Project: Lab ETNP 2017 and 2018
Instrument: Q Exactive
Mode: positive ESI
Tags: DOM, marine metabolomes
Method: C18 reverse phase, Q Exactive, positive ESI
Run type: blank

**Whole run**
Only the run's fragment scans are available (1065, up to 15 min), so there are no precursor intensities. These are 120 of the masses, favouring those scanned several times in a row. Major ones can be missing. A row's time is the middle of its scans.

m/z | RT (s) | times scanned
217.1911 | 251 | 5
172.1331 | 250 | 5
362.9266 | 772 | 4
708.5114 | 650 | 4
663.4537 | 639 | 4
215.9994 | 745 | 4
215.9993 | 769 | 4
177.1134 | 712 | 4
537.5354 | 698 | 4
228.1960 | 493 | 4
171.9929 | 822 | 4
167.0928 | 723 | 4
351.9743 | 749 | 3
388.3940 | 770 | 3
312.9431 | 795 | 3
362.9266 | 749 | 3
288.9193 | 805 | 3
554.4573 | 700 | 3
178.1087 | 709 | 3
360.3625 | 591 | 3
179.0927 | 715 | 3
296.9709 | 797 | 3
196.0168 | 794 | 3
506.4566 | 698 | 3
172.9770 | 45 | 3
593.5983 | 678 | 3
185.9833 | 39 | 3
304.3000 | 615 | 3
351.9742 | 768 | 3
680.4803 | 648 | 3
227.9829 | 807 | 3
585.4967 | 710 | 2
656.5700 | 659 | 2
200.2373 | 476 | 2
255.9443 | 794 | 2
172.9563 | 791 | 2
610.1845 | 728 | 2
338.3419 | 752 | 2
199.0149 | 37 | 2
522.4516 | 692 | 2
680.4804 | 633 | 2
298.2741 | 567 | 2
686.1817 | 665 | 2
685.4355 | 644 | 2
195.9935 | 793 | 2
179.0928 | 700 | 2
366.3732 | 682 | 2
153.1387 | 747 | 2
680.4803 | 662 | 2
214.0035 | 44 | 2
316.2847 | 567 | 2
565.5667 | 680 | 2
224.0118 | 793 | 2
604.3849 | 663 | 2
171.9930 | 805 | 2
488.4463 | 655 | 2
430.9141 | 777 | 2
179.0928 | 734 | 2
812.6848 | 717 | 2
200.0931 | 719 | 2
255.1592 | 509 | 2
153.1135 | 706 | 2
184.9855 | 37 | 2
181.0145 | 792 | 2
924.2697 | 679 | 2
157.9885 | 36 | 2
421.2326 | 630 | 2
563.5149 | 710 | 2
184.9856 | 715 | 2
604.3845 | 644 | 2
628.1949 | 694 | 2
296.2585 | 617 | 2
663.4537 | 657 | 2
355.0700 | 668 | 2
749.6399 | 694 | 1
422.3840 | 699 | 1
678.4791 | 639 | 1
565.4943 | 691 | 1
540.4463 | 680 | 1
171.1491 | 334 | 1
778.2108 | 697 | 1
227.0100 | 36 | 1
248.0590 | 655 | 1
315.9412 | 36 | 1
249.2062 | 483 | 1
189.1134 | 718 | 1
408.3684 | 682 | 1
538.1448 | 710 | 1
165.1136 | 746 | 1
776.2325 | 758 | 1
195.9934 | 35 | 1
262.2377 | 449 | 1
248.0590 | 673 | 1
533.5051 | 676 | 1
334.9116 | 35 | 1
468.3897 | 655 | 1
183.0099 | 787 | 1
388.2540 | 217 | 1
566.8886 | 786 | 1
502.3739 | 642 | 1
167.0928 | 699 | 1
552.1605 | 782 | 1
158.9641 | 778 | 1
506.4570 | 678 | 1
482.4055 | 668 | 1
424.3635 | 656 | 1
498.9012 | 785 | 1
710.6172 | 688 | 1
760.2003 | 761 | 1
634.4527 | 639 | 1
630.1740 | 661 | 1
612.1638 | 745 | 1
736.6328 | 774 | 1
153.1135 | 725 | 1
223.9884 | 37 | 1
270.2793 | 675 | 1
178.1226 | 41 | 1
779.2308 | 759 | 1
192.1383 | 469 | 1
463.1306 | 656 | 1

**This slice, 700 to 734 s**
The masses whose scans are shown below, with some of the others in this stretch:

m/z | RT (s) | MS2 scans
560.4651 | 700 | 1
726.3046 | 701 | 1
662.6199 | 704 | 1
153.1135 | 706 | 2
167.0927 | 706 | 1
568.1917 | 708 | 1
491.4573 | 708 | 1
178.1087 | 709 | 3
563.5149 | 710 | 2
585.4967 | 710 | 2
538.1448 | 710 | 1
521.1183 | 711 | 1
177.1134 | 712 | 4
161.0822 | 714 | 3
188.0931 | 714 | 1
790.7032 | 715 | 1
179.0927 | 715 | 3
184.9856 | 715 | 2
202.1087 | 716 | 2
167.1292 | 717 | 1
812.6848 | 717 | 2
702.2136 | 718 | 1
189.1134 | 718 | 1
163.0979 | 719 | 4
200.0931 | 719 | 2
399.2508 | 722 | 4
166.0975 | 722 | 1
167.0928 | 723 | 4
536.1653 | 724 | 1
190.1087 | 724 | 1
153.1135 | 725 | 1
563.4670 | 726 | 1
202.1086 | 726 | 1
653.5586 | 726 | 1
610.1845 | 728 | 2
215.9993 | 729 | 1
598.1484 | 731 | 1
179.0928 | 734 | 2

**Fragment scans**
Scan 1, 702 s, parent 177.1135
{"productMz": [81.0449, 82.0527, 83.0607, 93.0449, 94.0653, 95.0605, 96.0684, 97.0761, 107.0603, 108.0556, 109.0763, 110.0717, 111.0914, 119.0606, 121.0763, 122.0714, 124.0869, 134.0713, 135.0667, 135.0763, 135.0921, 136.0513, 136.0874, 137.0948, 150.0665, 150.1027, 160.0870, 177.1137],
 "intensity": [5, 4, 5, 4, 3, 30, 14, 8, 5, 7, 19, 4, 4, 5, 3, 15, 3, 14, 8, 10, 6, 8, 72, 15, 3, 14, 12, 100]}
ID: Composition C9H13N4+; not identified further.
Peak assignments:
- m/z 81.0449 C4H5N2+
- m/z 83.0607 C4H7N2+
- m/z 93.0449 C5H5N2+
- m/z 95.0605 C5H7N2+
- m/z 97.0761 C5H9N2+
- m/z 107.0603 C6H7N2+
- m/z 108.0556 C5H6N3+
- m/z 109.0763 C6H9N2+
- m/z 110.0717 C5H8N3+
- m/z 111.0914 C6H11N2+
- m/z 119.0606 C7H7N2+
- m/z 122.0714 C6H8N3+
- m/z 124.0869 C6H10N3+
- m/z 134.0713 C7H8N3+
- m/z 135.0667 C6H7N4+
- m/z 135.0921 C8H11N2+
- m/z 136.0874 C7H10N3+
- m/z 137.0948 C7H11N3+•
- m/z 150.1027 C8H12N3+
- m/z 160.0870 C9H10N3+
- m/z 177.1137 C9H13N4+ (precursor)

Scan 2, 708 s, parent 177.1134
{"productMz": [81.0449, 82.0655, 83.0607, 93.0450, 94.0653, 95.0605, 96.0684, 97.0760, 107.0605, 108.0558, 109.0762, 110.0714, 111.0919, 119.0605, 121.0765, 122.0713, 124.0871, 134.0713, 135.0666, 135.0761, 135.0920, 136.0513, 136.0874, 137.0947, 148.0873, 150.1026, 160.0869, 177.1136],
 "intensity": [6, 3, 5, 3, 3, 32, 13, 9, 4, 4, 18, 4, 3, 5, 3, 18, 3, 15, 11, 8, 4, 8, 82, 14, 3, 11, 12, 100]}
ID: Composition C9H13N4+; not identified further.
Peak assignments:
- m/z 81.0449 C4H5N2+
- m/z 83.0607 C4H7N2+
- m/z 95.0605 C5H7N2+
- m/z 97.0760 C5H9N2+
- m/z 107.0605 C6H7N2+
- m/z 108.0558 C5H6N3+
- m/z 109.0762 C6H9N2+
- m/z 110.0714 C5H8N3+
- m/z 119.0605 C7H7N2+
- m/z 122.0713 C6H8N3+
- m/z 134.0713 C7H8N3+
- m/z 135.0666 C6H7N4+
- m/z 135.0920 C8H11N2+
- m/z 136.0874 C7H10N3+
- m/z 137.0947 C7H11N3+•
- m/z 150.1026 C8H12N3+
- m/z 160.0869 C9H10N3+
- m/z 177.1136 C9H13N4+ (precursor)

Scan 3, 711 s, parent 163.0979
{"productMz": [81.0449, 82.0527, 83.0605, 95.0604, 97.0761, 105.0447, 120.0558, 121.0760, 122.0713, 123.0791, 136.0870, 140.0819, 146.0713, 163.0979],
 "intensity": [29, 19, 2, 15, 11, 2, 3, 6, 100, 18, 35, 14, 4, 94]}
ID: Composition C8H11N4+; not identified further.
Peak assignments:
- m/z 81.0449 C4H5N2+
- m/z 95.0604 C5H7N2+
- m/z 97.0761 C5H9N2+
- m/z 121.0760 C7H9N2+
- m/z 122.0713 C6H8N3+
- m/z 123.0791 C6H9N3+•
- m/z 136.0870 C7H10N3+
- m/z 146.0713 C8H8N3+
- m/z 163.0979 C8H11N4+ (precursor)

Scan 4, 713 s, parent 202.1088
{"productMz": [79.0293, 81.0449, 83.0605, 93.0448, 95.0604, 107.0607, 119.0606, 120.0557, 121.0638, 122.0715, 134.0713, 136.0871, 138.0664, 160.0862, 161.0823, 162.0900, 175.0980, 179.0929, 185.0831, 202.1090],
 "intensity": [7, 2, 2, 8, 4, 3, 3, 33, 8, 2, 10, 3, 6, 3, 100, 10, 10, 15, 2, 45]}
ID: Composition C10H12N5+; not identified further.
Peak assignments:
- m/z 79.0293 C4H3N2+
- m/z 93.0448 C5H5N2+
- m/z 120.0557 C6H6N3+
- m/z 134.0713 C7H8N3+
- m/z 161.0823 C8H9N4+
- m/z 162.0900 C8H10N4+•
- m/z 175.0980 C9H11N4+
- m/z 202.1090 C10H12N5+ (precursor)

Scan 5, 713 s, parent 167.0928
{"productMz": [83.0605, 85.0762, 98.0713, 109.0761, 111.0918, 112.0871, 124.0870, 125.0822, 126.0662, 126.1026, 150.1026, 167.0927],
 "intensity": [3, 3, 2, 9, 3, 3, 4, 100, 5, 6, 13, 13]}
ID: C7H11N4O+; most likely C7H10N4O as [M+H]+. No structure assigned. Likely class: Organonitrogen compounds.
Candidates for C7H10N4O [M+H]+, with the chance of each:
- CC(=O)Nc1nc(C)nc(C)n1 (in silico): 0.06
- CC(=O)Nc1nnc(C)c(C)n1 (in silico): 0.05
- N-[6-(methylamino)pyrimidin-4-yl]acetamide, CNc1cc(NC(C)=O)ncn1: 0.04
- none of these: 0.85
Peak assignments:
- m/z 109.0761 C6H9N2+
- m/z 124.0870 C6H10N3+
- m/z 125.0822 C5H9N4+
- m/z 126.0662 C5H8N3O+
- m/z 167.0927 C7H11N4O+ (precursor)

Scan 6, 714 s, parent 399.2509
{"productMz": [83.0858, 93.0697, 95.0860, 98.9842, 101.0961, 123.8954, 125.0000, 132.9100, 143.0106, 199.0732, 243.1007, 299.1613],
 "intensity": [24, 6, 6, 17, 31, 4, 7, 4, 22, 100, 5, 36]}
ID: [M+H]+ of Tri(butoxyethyl)phosphate (C18H39O7P); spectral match. CCCCOCCOP(=O)(OCCOCCCC)OCCOCCCC. Belongs to Organic acids and derivatives > Organic phosphoric acids and derivatives.
Peak assignments:
- m/z 83.0858 C6H11+
- m/z 98.9842 H4O4P+
- m/z 101.0961 C6H13O+ from *CCOCCCC
- m/z 125.0000 C2H6O4P+
- m/z 143.0106 C2H8O5P+
- m/z 199.0732 C6H16O5P+
- m/z 299.1613 C12H28O6P+ from *OP(=O)(OCCOCCCC)OCCOCCCC

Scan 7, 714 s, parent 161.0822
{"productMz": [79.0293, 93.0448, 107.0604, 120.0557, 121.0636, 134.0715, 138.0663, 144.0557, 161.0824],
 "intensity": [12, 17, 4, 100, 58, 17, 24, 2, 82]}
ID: Composition C8H9N4+; not identified further.
Peak assignments:
- m/z 79.0293 C4H3N2+
- m/z 93.0448 C5H5N2+
- m/z 107.0604 C6H7N2+
- m/z 120.0557 C6H6N3+
- m/z 121.0636 C6H7N3+•
- m/z 134.0715 C7H8N3+
- m/z 161.0824 C8H9N4+ (precursor)

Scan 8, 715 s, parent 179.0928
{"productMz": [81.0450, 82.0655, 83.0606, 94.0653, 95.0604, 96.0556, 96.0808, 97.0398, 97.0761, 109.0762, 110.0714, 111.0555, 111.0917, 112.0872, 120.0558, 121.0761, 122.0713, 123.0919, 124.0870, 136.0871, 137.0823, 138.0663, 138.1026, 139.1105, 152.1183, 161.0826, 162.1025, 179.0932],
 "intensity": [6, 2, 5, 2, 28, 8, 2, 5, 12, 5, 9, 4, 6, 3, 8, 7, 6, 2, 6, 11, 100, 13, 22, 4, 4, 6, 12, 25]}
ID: Composition C8H11N4O+; not identified further.
Peak assignments:
- m/z 81.0450 C4H5N2+
- m/z 83.0606 C4H7N2+
- m/z 95.0604 C5H7N2+
- m/z 96.0556 C4H6N3+
- m/z 97.0398 C4H5N2O+
- m/z 97.0761 C5H9N2+
- m/z 109.0762 C6H9N2+
- m/z 110.0714 C5H8N3+
- m/z 111.0917 C6H11N2+
- m/z 120.0558 C6H6N3+
- m/z 121.0761 C7H9N2+
- m/z 122.0713 C6H8N3+
- m/z 124.0870 C6H10N3+
- m/z 136.0871 C7H10N3+
- m/z 137.0823 C6H9N4+
- m/z 138.0663 C6H8N3O+
- m/z 161.0826 C8H9N4+
- m/z 179.0932 C8H11N4O+ (precursor)

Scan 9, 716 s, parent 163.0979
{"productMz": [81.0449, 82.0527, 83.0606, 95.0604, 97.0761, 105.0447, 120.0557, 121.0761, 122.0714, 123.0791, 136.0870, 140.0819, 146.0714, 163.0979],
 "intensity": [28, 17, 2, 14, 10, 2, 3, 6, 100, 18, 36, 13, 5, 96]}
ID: Composition C8H11N4+; not identified further.
Peak assignments:
- m/z 81.0449 C4H5N2+
- m/z 95.0604 C5H7N2+
- m/z 97.0761 C5H9N2+
- m/z 121.0761 C7H9N2+
- m/z 122.0714 C6H8N3+
- m/z 123.0791 C6H9N3+•
- m/z 136.0870 C7H10N3+
- m/z 146.0714 C8H8N3+
- m/z 163.0979 C8H11N4+ (precursor)

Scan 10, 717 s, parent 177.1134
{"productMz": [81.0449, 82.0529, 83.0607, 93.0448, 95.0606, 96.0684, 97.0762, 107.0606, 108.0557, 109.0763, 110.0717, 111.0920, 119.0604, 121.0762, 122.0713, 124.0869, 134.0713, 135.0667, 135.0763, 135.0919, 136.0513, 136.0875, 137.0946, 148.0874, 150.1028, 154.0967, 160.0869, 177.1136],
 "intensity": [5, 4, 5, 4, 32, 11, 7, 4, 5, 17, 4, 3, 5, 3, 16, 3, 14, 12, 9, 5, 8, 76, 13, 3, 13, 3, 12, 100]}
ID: Composition C9H13N4+; not identified further.
Peak assignments:
- m/z 81.0449 C4H5N2+
- m/z 83.0607 C4H7N2+
- m/z 93.0448 C5H5N2+
- m/z 95.0606 C5H7N2+
- m/z 97.0762 C5H9N2+
- m/z 107.0606 C6H7N2+
- m/z 108.0557 C5H6N3+
- m/z 109.0763 C6H9N2+
- m/z 110.0717 C5H8N3+
- m/z 111.0920 C6H11N2+
- m/z 119.0604 C7H7N2+
- m/z 122.0713 C6H8N3+
- m/z 124.0869 C6H10N3+
- m/z 134.0713 C7H8N3+
- m/z 135.0667 C6H7N4+
- m/z 135.0919 C8H11N2+
- m/z 136.0875 C7H10N3+
- m/z 137.0946 C7H11N3+•
- m/z 150.1028 C8H12N3+
- m/z 160.0869 C9H10N3+
- m/z 177.1136 C9H13N4+ (precursor)

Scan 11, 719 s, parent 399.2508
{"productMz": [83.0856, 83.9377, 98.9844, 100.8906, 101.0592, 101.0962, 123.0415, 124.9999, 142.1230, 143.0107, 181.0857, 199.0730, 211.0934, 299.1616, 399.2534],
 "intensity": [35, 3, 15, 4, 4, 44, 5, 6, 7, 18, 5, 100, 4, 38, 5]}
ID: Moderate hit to Tri(butoxyethyl)phosphate, CCCCOCCOP(=O)(OCCOCCCC)OCCOCCCC; C18H39O7P as [M+H]+. The formula is firmer than the structure. Belongs to Organic acids and derivatives / Organic phosphoric acids and derivatives.
Peak assignments:
- m/z 83.0856 C6H11+
- m/z 98.9844 H4O4P+
- m/z 101.0962 C6H13O+
- m/z 124.9999 C2H6O4P+
- m/z 143.0107 C2H8O5P+
- m/z 199.0730 C6H16O5P+
- m/z 299.1616 C12H28O6P+
- m/z 399.2534 C18H40O7P+ (precursor)

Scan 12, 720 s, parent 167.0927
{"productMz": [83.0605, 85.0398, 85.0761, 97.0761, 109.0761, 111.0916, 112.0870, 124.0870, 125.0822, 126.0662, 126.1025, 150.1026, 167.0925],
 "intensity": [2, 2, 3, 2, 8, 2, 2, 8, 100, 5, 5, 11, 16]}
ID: C7H11N4O+; most likely C7H10N4O as [M+H]+. No structure assigned. Likely class: Organonitrogen compounds.
Candidates for C7H10N4O [M+H]+, with the chance of each:
- CC(=O)Nc1nc(C)nc(C)n1 (in silico): 0.09
- CC(=O)Nc1nnc(C)c(C)n1 (in silico): 0.05
- N-(4-amino-2-methylpyrimidin-5-yl)acetamide, CC(=O)Nc1cnc(C)nc1N: 0.04
- none of these: 0.82
Peak assignments:
- m/z 109.0761 C6H9N2+
- m/z 124.0870 C6H10N3+
- m/z 125.0822 C5H9N4+
- m/z 126.0662 C5H8N3O+
- m/z 167.0925 C7H11N4O+ (precursor)

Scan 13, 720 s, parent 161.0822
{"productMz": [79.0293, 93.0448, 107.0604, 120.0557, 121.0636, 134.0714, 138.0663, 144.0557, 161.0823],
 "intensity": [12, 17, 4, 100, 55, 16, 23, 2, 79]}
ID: Composition C8H9N4+; not identified further.
Peak assignments:
- m/z 79.0293 C4H3N2+
- m/z 93.0448 C5H5N2+
- m/z 107.0604 C6H7N2+
- m/z 120.0557 C6H6N3+
- m/z 121.0636 C6H7N3+•
- m/z 134.0714 C7H8N3+
- m/z 161.0823 C8H9N4+ (precursor)

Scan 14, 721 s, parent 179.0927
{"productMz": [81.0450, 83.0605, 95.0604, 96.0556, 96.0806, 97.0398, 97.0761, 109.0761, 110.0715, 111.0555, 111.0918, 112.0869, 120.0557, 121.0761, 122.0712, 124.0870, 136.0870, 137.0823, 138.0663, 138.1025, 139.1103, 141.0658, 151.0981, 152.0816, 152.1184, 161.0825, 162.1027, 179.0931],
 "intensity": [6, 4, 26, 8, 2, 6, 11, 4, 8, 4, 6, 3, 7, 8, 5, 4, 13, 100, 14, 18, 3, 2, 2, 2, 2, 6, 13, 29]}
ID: Composition C8H11N4O+; not identified further.
Peak assignments:
- m/z 81.0450 C4H5N2+
- m/z 83.0605 C4H7N2+
- m/z 95.0604 C5H7N2+
- m/z 96.0556 C4H6N3+
- m/z 97.0398 C4H5N2O+
- m/z 97.0761 C5H9N2+
- m/z 110.0715 C5H8N3+
- m/z 111.0918 C6H11N2+
- m/z 120.0557 C6H6N3+
- m/z 121.0761 C7H9N2+
- m/z 122.0712 C6H8N3+
- m/z 124.0870 C6H10N3+
- m/z 136.0870 C7H10N3+
- m/z 137.0823 C6H9N4+
- m/z 138.0663 C6H8N3O+
- m/z 161.0825 C8H9N4+
- m/z 179.0931 C8H11N4O+ (precursor)

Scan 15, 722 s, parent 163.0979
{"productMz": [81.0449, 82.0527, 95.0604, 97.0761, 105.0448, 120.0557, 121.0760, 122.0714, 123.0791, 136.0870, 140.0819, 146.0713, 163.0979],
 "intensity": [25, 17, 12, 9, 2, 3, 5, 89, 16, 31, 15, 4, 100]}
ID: Composition C8H11N4+; not identified further.
Peak assignments:
- m/z 81.0449 C4H5N2+
- m/z 95.0604 C5H7N2+
- m/z 97.0761 C5H9N2+
- m/z 121.0760 C7H9N2+
- m/z 122.0714 C6H8N3+
- m/z 123.0791 C6H9N3+•
- m/z 136.0870 C7H10N3+
- m/z 146.0713 C8H8N3+
- m/z 163.0979 C8H11N4+ (precursor)

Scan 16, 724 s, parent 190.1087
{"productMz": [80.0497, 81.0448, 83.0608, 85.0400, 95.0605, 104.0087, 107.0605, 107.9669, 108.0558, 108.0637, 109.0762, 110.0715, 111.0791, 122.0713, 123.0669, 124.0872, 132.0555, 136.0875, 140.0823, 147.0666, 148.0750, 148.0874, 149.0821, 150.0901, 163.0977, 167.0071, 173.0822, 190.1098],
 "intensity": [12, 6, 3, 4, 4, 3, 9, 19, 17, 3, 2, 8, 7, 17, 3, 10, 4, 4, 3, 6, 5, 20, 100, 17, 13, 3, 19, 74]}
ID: Composition C9H12N5+; not identified further.
Peak assignments:
- m/z 80.0497 C5H6N+
- m/z 81.0448 C4H5N2+
- m/z 95.0605 C5H7N2+
- m/z 107.0605 C6H7N2+
- m/z 108.0558 C5H6N3+
- m/z 110.0715 C5H8N3+
- m/z 122.0713 C6H8N3+
- m/z 124.0872 C6H10N3+
- m/z 132.0555 C7H6N3+
- m/z 147.0666 C7H7N4+
- m/z 148.0874 C8H10N3+
- m/z 149.0821 C7H9N4+
- m/z 150.0901 C7H10N4+•
- m/z 163.0977 C8H11N4+
- m/z 173.0822 C9H9N4+
- m/z 190.1098 C9H12N5+ (precursor)

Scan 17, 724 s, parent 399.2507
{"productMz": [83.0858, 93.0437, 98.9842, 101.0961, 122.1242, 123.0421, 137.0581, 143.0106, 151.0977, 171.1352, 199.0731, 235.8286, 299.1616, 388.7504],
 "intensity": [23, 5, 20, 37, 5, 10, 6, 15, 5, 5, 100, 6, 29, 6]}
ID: C18H39O7P, [M+H]+: Tri(butoxyethyl)phosphate or an isomer (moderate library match). CCCCOCCOP(=O)(OCCOCCCC)OCCOCCCC. Class: Organic acids and derivatives > Organic phosphoric acids and derivatives.
Peak assignments:
- m/z 83.0858 C6H11+
- m/z 98.9842 H4O4P+
- m/z 101.0961 C6H13O+
- m/z 143.0106 C2H8O5P+
- m/z 199.0731 C6H16O5P+
- m/z 299.1616 C12H28O6P+

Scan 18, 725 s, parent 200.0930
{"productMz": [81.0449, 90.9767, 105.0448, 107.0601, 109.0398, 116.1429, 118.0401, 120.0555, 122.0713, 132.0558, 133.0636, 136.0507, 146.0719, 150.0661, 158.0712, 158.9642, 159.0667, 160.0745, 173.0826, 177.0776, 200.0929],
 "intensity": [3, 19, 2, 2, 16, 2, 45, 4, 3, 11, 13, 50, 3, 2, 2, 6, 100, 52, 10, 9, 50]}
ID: Composition C10H10N5+; not identified further.
Peak assignments:
- m/z 118.0401 C6H4N3+
- m/z 132.0558 C7H6N3+
- m/z 133.0636 C7H7N3+•
- m/z 159.0667 C8H7N4+
- m/z 160.0745 C8H8N4+•
- m/z 173.0826 C9H9N4+
- m/z 200.0929 C10H10N5+ (precursor)

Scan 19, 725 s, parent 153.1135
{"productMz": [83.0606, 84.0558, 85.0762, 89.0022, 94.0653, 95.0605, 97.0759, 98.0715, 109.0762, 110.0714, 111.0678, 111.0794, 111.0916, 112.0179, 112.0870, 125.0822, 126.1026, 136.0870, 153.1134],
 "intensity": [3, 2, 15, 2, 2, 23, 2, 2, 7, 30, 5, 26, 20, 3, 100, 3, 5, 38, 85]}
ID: Composition C7H13N4+; not identified further.
Peak assignments:
- m/z 85.0762 C4H9N2+
- m/z 95.0605 C5H7N2+
- m/z 109.0762 C6H9N2+
- m/z 110.0714 C5H8N3+
- m/z 111.0916 C6H11N2+
- m/z 112.0870 C5H10N3+
- m/z 126.1026 C6H12N3+
- m/z 136.0870 C7H10N3+
- m/z 153.1134 C7H13N4+ (precursor)

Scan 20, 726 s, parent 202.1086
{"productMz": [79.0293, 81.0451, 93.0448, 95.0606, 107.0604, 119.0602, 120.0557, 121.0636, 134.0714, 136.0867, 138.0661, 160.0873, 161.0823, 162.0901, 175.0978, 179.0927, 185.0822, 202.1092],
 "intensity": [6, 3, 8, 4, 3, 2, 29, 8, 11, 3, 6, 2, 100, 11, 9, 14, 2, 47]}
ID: Composition C10H12N5+; not identified further.
Peak assignments:
- m/z 79.0293 C4H3N2+
- m/z 93.0448 C5H5N2+
- m/z 120.0557 C6H6N3+
- m/z 134.0714 C7H8N3+
- m/z 161.0823 C8H9N4+
- m/z 162.0901 C8H10N4+•
- m/z 175.0978 C9H11N4+
- m/z 202.1092 C10H12N5+ (precursor)

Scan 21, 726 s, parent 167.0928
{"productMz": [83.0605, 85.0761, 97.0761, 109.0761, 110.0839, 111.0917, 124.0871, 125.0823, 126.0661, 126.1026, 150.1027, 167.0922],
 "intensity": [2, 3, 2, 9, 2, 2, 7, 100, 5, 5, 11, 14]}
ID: C7H11N4O+; most likely C7H10N4O as [M+H]+. No structure assigned. Likely class: Organonitrogen compounds.
Candidates for C7H10N4O [M+H]+, with the chance of each:
- CC(=O)Nc1nc(C)nc(C)n1 (in silico): 0.09
- CC(=O)Nc1nnc(C)c(C)n1 (in silico): 0.05
- N-(4-amino-2-methylpyrimidin-5-yl)acetamide, CC(=O)Nc1cnc(C)nc1N: 0.04
- none of these: 0.82
Peak assignments:
- m/z 109.0761 C6H9N2+
- m/z 124.0871 C6H10N3+
- m/z 125.0823 C5H9N4+
- m/z 126.0661 C5H8N3O+
- m/z 167.0922 C7H11N4O+ (precursor)

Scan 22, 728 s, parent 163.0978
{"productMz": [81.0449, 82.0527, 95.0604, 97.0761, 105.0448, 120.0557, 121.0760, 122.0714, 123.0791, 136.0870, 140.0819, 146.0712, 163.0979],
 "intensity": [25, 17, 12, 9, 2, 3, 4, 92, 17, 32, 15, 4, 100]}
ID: Composition C8H11N4+; not identified further.
Peak assignments:
- m/z 81.0449 C4H5N2+
- m/z 95.0604 C5H7N2+
- m/z 97.0761 C5H9N2+
- m/z 121.0760 C7H9N2+
- m/z 122.0714 C6H8N3+
- m/z 123.0791 C6H9N3+•
- m/z 136.0870 C7H10N3+
- m/z 146.0712 C8H8N3+
- m/z 163.0979 C8H11N4+ (precursor)

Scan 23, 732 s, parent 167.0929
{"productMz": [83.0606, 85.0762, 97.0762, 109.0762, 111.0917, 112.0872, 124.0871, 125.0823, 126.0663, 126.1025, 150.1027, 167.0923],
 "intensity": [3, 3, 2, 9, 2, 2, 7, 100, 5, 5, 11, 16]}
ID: C7H11N4O+; most likely C7H10N4O as [M+H]+. No structure assigned. Likely class: Organonitrogen compounds.
Candidates for C7H10N4O [M+H]+, with the chance of each:
- CC(=O)Nc1nc(C)nc(C)n1 (in silico): 0.06
- CC(=O)Nc1nnc(C)c(C)n1 (in silico): 0.05
- N-[6-(methylamino)pyrimidin-4-yl]acetamide, CNc1cc(NC(C)=O)ncn1: 0.04
- none of these: 0.85
Peak assignments:
- m/z 109.0762 C6H9N2+
- m/z 124.0871 C6H10N3+
- m/z 125.0823 C5H9N4+
- m/z 126.0663 C5H8N3O+
- m/z 167.0923 C7H11N4O+ (precursor)

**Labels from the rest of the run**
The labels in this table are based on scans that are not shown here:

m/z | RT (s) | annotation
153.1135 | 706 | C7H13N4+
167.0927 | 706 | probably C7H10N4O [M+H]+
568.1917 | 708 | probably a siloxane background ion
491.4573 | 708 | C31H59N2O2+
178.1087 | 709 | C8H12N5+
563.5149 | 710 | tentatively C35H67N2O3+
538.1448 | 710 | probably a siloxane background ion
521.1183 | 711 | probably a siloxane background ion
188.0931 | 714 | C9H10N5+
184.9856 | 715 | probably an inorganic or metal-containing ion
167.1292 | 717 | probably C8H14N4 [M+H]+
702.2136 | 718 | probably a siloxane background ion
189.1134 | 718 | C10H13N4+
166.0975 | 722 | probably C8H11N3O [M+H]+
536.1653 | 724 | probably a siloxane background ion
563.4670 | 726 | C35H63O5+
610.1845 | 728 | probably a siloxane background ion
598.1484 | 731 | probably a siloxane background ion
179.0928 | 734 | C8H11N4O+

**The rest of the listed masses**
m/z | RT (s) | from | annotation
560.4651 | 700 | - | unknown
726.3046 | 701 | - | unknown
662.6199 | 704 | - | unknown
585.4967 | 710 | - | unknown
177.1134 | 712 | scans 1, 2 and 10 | C9H13N4+
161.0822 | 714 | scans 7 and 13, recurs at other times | C8H9N4+ (perhaps background, or a peak's tail)
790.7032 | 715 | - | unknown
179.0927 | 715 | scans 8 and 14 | C8H11N4O+
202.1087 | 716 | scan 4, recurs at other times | C10H12N5+ (perhaps background, or a peak's tail)
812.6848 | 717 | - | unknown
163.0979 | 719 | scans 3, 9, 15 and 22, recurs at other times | C8H11N4+ (perhaps background, or a peak's tail)
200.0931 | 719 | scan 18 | C10H10N5+
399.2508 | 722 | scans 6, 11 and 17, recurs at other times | putatively Tri(butoxyethyl)phosphate, C18H39O7P [M+H]+, usually a lab contaminant (perhaps background, or a peak's tail)
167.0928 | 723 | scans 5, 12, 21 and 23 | probably C7H10N4O [M+H]+
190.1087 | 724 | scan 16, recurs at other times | C9H12N5+ (perhaps background, or a peak's tail)
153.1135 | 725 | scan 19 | C7H13N4+
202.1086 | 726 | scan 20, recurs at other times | C10H12N5+ (perhaps background, or a peak's tail)
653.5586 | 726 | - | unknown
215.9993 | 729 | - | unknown